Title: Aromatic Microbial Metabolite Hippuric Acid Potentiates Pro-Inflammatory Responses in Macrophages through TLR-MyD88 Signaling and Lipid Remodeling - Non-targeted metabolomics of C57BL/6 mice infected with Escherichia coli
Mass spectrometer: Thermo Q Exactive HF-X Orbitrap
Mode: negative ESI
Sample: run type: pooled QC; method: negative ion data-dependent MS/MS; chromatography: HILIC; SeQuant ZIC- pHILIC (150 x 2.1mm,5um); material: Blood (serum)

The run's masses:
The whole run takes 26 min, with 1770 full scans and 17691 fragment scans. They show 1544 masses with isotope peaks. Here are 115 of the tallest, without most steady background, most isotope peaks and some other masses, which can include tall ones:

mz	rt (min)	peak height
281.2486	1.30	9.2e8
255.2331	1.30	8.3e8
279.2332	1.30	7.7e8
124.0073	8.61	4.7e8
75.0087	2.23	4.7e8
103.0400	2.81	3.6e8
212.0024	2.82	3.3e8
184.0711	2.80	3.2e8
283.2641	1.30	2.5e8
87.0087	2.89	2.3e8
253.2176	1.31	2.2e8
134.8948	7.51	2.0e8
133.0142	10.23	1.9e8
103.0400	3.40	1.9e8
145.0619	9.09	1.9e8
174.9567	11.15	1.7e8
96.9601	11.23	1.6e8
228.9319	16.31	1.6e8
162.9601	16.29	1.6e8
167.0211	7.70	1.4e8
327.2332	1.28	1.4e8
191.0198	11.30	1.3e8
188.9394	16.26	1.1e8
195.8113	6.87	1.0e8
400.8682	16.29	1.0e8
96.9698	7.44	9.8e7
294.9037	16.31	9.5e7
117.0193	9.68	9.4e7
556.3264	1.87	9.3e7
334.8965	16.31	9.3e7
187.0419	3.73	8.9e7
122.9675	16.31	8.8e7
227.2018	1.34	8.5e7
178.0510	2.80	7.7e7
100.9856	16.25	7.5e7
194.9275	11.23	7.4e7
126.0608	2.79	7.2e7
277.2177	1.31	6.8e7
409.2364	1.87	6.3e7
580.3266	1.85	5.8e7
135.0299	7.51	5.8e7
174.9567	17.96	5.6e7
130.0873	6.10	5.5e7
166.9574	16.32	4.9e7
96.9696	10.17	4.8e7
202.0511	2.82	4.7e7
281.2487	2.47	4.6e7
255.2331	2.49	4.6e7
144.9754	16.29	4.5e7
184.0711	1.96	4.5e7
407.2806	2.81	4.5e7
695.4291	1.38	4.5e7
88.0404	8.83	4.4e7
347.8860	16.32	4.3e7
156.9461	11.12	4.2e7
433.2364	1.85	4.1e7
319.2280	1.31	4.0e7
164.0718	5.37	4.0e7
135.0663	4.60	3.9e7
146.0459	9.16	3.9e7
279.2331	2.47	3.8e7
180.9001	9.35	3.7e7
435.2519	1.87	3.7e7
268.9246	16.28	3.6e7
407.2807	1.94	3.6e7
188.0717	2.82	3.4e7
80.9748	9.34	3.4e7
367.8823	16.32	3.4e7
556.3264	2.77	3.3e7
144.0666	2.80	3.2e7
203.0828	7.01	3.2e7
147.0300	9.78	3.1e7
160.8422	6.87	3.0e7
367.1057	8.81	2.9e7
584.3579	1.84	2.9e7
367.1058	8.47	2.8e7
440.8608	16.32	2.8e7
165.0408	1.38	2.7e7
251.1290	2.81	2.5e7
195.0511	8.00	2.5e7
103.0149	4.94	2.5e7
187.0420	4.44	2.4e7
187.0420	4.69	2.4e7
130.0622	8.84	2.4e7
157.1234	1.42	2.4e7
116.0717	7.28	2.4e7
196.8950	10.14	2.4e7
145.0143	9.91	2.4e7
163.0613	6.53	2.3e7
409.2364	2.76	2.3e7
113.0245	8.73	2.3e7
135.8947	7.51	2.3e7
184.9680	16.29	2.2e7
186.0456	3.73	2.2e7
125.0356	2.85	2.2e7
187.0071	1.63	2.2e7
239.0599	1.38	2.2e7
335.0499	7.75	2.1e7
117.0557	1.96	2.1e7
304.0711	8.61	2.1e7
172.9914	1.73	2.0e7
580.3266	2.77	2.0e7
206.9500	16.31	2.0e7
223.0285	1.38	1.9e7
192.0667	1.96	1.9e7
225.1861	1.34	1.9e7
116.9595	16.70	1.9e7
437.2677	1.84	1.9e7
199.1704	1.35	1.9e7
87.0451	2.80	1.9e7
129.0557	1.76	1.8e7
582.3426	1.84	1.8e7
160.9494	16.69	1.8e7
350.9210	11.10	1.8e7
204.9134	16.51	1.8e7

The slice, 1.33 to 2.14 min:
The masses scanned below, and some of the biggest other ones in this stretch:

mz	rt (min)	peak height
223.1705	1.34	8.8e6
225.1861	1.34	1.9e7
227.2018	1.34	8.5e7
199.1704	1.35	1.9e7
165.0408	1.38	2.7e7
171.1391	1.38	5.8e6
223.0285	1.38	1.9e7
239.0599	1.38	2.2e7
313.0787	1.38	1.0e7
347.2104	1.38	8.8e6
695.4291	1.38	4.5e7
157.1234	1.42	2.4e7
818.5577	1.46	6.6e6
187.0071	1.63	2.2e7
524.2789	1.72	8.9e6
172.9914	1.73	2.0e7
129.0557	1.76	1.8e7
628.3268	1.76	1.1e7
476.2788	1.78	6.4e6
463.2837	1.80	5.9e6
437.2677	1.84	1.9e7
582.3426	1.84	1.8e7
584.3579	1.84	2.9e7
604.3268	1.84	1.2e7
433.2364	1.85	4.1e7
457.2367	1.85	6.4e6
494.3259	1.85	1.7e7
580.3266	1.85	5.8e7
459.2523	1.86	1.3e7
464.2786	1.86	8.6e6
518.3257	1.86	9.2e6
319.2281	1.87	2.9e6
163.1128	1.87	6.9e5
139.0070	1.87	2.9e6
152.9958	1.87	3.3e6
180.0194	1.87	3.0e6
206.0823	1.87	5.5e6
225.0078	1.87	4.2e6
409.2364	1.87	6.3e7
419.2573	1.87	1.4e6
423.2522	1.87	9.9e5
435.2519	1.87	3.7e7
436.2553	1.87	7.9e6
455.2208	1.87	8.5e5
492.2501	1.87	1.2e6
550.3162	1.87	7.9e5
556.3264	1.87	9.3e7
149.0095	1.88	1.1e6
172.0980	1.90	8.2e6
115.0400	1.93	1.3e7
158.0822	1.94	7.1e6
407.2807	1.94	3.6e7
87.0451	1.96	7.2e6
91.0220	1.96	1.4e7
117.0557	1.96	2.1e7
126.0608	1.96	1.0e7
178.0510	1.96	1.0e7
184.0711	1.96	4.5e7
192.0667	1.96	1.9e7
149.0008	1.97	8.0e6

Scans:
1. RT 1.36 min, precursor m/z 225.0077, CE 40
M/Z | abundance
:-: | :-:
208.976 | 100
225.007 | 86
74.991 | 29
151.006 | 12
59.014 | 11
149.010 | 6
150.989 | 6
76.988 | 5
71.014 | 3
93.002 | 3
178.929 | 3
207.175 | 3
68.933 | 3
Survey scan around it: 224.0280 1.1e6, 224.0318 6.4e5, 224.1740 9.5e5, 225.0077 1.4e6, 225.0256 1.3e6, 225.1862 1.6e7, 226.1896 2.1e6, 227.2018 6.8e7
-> Ranked ion formulas (unconfirmed): C6H9O7S-, score 0.55. If right, neutral C6H10O7S, [M-H]-. If C6H9O7S-: assigned ions: 208.976 C5H5O7S-, 149.010 C4H5O6-, 74.991 C2H3OS-, 59.014 C2H3O2-. The spectrum may be mixed.

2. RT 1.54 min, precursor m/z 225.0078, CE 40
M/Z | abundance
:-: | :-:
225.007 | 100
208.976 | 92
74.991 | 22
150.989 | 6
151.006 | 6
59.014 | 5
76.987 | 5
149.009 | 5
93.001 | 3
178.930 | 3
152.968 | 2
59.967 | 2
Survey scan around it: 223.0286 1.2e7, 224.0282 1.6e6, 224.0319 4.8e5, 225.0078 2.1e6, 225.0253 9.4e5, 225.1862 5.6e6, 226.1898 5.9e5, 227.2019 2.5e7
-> Ranked ion formulas (unconfirmed): C6H9O7S-, score 0.80. If right, neutral C6H10O7S, [M-H]-. If C6H9O7S-: peaks explained: 208.976 C5H5O7S-, 149.009 C4H5O6-, 74.991 C2H3OS-, 59.014 C2H3O2-. The spectrum may be mixed.

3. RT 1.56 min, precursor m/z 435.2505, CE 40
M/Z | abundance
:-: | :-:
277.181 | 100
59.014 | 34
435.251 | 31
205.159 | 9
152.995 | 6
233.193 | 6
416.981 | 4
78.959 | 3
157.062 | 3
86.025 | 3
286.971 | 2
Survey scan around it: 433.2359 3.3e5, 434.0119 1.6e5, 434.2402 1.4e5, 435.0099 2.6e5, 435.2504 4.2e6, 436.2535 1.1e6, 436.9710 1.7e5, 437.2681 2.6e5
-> Likely formula C23H36N2O6 ([M-H]-, ion C23H35N2O6-). Estimated probability 0.96. Class: Carboxylic acids and derivatives.
Possible structures for C23H36N2O6 [M-H]- (probability): CC(C)(C)c1cc(CCC(=O)OCCNC(=O)C(=O)NCCO)cc(C(C)(C)C)c1O (in silico) (0.22) | none of these (0.78)
Peaks: 59.014 C2H3O2- | 205.159 C14H21O- | 277.181 C17H25O3- | 435.251 C23H35N2O6- precursor

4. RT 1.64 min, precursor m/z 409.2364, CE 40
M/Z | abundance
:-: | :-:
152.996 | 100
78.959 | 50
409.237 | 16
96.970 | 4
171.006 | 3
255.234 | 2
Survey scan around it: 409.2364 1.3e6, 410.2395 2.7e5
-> The ion is C19H38O7P-. Estimated probability 1.00.
Peaks: 78.959 O3P- | 96.970 H2O4P- | 152.996 C3H6O5P- | 409.237 C19H38O7P- precursor

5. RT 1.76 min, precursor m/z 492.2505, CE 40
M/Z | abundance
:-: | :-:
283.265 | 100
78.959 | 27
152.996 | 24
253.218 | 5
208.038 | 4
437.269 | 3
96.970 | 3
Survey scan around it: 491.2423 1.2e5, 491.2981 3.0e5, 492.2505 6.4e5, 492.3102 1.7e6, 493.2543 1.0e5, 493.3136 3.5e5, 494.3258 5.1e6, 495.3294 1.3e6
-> Ranked ion formulas (unconfirmed): C19H44NO9P2-, score 0.45. The spectrum may be mixed.

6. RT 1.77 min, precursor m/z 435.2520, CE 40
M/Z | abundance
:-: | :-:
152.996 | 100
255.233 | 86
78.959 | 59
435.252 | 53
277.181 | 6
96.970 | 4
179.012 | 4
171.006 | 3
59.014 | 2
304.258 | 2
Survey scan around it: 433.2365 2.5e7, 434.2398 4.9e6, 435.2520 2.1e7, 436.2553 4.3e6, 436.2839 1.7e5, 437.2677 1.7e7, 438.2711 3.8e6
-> The ion is C21H40O7P-. Estimated probability 1.00.
Peaks: 78.959 O3P- | 96.970 H2O4P- | 152.996 C3H6O5P- | 179.012 C5H8O5P- | 255.233 C16H31O2- | 435.252 C21H40O7P- precursor

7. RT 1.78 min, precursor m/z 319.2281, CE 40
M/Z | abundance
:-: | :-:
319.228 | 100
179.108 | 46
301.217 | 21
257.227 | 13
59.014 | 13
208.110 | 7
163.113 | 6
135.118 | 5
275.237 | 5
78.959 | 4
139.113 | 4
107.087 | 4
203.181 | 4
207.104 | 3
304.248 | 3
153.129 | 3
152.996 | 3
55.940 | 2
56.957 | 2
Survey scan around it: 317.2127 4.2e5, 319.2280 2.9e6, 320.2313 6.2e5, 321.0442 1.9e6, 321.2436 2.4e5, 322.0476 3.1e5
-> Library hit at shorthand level: FA 20:4;O | C20H32O3 | [M-H]-.
Peaks: 59.014 C2H3O2- | 107.087 C8H11- | 135.118 C10H15- | 139.113 C9H15O- | 153.129 C10H17O- | 163.113 C11H15O- | 179.108 C11H15O2- | 203.181 C15H23- | 208.110 C12H16O3-• | 257.227 C19H29- | 275.237 C19H31O- | 301.217 C20H29O2- | 319.228 C20H31O3- precursor

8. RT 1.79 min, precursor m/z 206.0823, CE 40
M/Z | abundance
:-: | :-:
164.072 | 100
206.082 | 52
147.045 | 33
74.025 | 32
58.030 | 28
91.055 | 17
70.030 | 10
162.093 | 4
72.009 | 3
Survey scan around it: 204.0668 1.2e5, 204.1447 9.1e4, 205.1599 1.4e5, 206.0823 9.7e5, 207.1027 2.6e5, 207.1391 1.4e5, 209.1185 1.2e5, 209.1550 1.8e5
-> [M-H]-, C11H13NO3, C(=O)(O)C(Cc1ccccc1)NC(C)=O, N-acetylphenylalanine [level 2].
Peaks: 58.030 C2H4NO- | 70.030 C3H4NO- | 72.009 C2H2NO2- | 91.055 C7H7- from *Cc1ccccc1 | 147.045 C9H7O2- from *C(Cc1ccccc1)C(=O)O | 162.093 C10H12NO- | 164.072 C9H10NO2- | 206.082 C11H12NO3- precursor

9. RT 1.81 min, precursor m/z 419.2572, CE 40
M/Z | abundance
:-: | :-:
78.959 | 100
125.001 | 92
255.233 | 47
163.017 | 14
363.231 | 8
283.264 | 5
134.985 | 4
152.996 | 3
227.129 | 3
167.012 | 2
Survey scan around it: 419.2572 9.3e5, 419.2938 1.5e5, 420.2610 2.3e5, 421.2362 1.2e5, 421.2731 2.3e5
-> Tentative composition C21H40O6P-. Estimated probability 0.58.
Peaks: 78.959 O3P- | 125.001 C2H6O4P- | 134.985 C3H4O4P- | 163.017 C5H8O4P- | 255.233 C16H31O2- | 283.264 C18H35O2- | 363.231 C18H36O5P-

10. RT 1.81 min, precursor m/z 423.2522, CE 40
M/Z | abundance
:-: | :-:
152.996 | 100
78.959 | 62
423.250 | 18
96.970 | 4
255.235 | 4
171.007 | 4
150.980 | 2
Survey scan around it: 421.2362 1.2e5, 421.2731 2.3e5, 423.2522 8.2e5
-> A weak lead: LPA 17:0, C20H41O7P, [M-H]-. Estimated probability 0.52.
Peaks: 78.959 O3P- | 96.970 H2O4P- | 152.996 C3H6O5P- | 423.250 C20H40O7P- precursor

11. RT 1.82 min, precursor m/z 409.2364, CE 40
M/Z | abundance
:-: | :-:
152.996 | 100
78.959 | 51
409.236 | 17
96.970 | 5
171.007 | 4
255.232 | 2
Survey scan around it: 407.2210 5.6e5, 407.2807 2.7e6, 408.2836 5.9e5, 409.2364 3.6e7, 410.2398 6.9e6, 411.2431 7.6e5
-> The ion is C19H38O7P-. Estimated probability 1.00.
Peaks: 78.959 O3P- | 96.970 H2O4P- | 152.996 C3H6O5P- | 409.236 C19H38O7P- precursor

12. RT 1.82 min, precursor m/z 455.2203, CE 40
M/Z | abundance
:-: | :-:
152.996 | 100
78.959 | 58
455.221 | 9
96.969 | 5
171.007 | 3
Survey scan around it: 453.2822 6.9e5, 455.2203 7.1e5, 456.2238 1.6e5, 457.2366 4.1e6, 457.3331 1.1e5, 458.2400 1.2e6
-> A weak lead: LPA 20:5, C23H37O7P, [M-H]-. Estimated probability 0.54.
Peaks: 78.959 O3P- | 96.969 H2O4P- | 152.996 C3H6O5P- | 455.221 C23H36O7P- precursor

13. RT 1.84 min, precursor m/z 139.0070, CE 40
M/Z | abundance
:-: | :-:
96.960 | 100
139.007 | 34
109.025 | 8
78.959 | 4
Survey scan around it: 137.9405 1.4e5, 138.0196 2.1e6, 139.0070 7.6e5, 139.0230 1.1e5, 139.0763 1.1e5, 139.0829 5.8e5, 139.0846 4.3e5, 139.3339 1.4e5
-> Tentative composition C3H7O4S-. Estimated probability 0.83. The spectrum may be mixed.
Peaks: 96.960 HO4S- | 139.007 C3H7O4S- precursor

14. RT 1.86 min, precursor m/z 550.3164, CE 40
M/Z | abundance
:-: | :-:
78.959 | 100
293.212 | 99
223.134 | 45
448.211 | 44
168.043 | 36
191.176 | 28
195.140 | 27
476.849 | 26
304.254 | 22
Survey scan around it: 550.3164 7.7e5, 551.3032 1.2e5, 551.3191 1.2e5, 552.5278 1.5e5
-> Ranked ion formulas (unconfirmed): C26H49NO9P-, score 0.38.

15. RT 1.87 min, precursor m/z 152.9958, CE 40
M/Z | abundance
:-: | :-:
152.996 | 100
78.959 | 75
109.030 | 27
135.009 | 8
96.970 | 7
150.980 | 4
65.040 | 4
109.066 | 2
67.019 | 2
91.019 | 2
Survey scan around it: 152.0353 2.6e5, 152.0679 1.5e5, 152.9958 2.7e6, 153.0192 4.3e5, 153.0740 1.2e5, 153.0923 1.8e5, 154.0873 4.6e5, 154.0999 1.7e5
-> This mass peaks at the same time as that of scan 4, whose fragments include this mass, so it may be a piece broken off in the ion source. Without that clue: The ion is C3H6O5P-. May be an in-source fragment. Estimated probability 1.00.
Peaks: 78.959 O3P- | 96.970 H2O4P- | 152.996 C3H6O5P- precursor

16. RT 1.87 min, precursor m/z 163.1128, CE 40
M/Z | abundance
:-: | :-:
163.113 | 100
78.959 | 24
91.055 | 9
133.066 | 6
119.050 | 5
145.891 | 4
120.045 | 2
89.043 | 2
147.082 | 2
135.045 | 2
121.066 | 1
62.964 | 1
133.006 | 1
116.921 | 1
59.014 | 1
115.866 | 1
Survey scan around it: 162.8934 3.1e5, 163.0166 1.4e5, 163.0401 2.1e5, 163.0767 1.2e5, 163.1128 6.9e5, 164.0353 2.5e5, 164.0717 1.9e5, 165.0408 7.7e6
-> Likely formula C11H16O ([M-H]-, ion C11H15O-). The spectrum may be mixed.

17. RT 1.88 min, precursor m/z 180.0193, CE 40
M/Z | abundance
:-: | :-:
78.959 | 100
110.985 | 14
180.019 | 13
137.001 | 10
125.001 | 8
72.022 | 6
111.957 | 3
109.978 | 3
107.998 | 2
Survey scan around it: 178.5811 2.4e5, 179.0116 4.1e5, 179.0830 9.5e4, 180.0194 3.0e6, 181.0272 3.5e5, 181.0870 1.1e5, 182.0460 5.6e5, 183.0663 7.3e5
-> Reads as inorganic or metal-containing ion. Estimated probability 0.80.

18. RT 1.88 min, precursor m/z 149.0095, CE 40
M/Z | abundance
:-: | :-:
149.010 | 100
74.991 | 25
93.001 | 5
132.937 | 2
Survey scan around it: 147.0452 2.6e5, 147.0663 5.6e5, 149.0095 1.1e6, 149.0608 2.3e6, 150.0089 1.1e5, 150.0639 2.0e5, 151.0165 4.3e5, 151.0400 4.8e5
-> Reads as inorganic or metal-containing ion. A better scan would help confirm this. Estimated probability 0.78. The spectrum may be mixed.

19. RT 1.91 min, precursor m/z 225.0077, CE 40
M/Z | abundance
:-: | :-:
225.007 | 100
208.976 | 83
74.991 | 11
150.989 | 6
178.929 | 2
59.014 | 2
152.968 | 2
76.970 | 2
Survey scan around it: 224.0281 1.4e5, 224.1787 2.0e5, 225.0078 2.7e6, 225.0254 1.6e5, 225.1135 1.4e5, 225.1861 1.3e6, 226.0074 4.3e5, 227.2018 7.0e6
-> Ranked ion formulas (unconfirmed): C6H9O7S-, score 0.87. If right, neutral C6H10O7S, [M-H]-. If C6H9O7S-: assigned ions: 208.976 C5H5O7S-, 74.991 C2H3OS-.

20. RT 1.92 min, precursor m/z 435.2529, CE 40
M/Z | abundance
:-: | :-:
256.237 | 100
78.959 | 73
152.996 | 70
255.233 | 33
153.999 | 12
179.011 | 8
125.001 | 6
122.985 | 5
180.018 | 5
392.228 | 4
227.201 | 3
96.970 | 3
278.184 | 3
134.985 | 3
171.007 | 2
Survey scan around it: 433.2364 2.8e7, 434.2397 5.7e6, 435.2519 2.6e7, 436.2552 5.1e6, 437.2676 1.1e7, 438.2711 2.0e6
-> Tentative composition C21H40O7P-. Estimated probability 0.82. Class: Glycerophospholipids.
Peaks: 78.959 O3P- | 122.985 C2H4O4P- | 125.001 C2H6O4P- | 152.996 C3H6O5P- | 179.011 C5H8O5P- | 255.233 C16H31O2-

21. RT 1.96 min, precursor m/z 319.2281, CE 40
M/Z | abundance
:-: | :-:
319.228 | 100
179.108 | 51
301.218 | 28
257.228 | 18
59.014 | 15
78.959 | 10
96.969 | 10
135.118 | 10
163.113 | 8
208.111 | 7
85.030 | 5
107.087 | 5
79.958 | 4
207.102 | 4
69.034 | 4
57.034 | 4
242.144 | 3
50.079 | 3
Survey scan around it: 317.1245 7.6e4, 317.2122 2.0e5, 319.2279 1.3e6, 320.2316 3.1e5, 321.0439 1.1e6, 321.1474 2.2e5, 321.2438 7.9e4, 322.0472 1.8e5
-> Level 3: C20H32O3 | [M-H]- | FA 20:4;O or isomer. Only the carbons, unsaturation and extra oxygens of the chain are known.
Peaks: 59.014 C2H3O2- | 69.034 C4H5O- | 107.087 C8H11- | 135.118 C10H15- | 163.113 C11H15O- | 179.108 C11H15O2- | 207.102 C12H15O3- | 208.111 C12H16O3-• | 257.228 C19H29- | 301.218 C20H29O2- | 319.228 C20H31O3- precursor

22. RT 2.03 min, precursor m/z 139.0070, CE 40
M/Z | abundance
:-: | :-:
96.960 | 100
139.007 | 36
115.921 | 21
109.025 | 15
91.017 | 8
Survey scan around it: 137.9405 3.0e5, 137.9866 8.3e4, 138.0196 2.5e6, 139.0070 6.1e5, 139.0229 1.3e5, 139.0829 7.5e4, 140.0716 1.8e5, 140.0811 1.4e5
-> Tentative composition C3H7O4S-. Estimated probability 0.83.
Peaks: 96.960 HO4S- | 139.007 C3H7O4S- precursor

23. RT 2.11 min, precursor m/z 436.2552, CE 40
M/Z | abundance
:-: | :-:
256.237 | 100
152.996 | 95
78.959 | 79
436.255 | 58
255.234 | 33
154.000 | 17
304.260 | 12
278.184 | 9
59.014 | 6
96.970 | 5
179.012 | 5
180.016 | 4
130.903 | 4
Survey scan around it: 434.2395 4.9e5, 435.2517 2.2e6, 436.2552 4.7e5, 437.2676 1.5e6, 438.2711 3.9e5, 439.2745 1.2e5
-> The ion is C21H40O7P-. Estimated probability 0.98. Class: Glycerophospholipids. The selected precursor is its M+1 isotope peak.

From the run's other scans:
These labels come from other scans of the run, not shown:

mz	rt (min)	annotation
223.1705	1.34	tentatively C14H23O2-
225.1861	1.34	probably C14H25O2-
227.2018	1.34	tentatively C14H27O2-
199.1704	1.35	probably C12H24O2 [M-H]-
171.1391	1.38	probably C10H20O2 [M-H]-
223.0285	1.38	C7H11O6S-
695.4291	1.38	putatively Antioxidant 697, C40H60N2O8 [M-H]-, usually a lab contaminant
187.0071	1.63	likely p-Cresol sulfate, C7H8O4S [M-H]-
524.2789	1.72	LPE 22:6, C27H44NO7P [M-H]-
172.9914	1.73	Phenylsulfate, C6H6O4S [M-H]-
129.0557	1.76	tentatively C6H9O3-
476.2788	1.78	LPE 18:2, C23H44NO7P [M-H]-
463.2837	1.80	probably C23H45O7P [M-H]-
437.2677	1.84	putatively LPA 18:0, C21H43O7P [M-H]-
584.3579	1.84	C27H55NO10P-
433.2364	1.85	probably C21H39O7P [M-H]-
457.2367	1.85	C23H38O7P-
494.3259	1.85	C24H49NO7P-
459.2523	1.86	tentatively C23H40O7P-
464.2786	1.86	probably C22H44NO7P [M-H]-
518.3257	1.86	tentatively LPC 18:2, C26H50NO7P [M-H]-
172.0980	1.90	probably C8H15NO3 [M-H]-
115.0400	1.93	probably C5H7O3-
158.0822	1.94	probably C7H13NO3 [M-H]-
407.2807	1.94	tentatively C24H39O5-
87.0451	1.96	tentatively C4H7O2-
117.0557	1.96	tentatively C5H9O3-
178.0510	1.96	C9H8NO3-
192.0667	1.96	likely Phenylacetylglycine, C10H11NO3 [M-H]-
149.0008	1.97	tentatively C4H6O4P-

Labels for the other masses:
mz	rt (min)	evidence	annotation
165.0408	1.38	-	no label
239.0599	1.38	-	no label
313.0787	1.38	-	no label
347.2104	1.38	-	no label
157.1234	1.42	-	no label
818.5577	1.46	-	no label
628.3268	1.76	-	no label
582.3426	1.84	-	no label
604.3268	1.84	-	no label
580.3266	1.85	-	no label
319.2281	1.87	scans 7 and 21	putatively FA 20:4;O, C20H32O3 [M-H]-
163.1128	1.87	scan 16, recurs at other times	probably C11H16O [M-H]- (the spectrum may be mixed) (perhaps background, or a peak's tail)
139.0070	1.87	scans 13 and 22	tentatively C3H7O4S- (the spectrum may be mixed)
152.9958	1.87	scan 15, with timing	C3H6O5P-, probably an in-source fragment of the molecule that gives 409.2364 (C19H38O7P-)
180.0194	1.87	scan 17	probably an inorganic or metal-containing ion
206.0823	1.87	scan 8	putatively N-acetylphenylalanine, C11H13NO3 [M-H]-
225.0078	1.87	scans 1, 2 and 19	no label
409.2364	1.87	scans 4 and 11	C19H38O7P-
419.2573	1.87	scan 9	tentatively C21H40O6P-
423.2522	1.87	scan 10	tentatively LPA 17:0, C20H41O7P [M-H]-, often an added standard
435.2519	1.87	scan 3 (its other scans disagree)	probably C23H36N2O6 [M-H]-
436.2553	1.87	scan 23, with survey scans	probably an isotope peak of 435.2519
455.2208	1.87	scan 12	tentatively LPA 20:5, C23H37O7P [M-H]-
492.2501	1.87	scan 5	no label
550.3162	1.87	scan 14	no label
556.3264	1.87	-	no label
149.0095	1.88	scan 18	probably an inorganic or metal-containing ion
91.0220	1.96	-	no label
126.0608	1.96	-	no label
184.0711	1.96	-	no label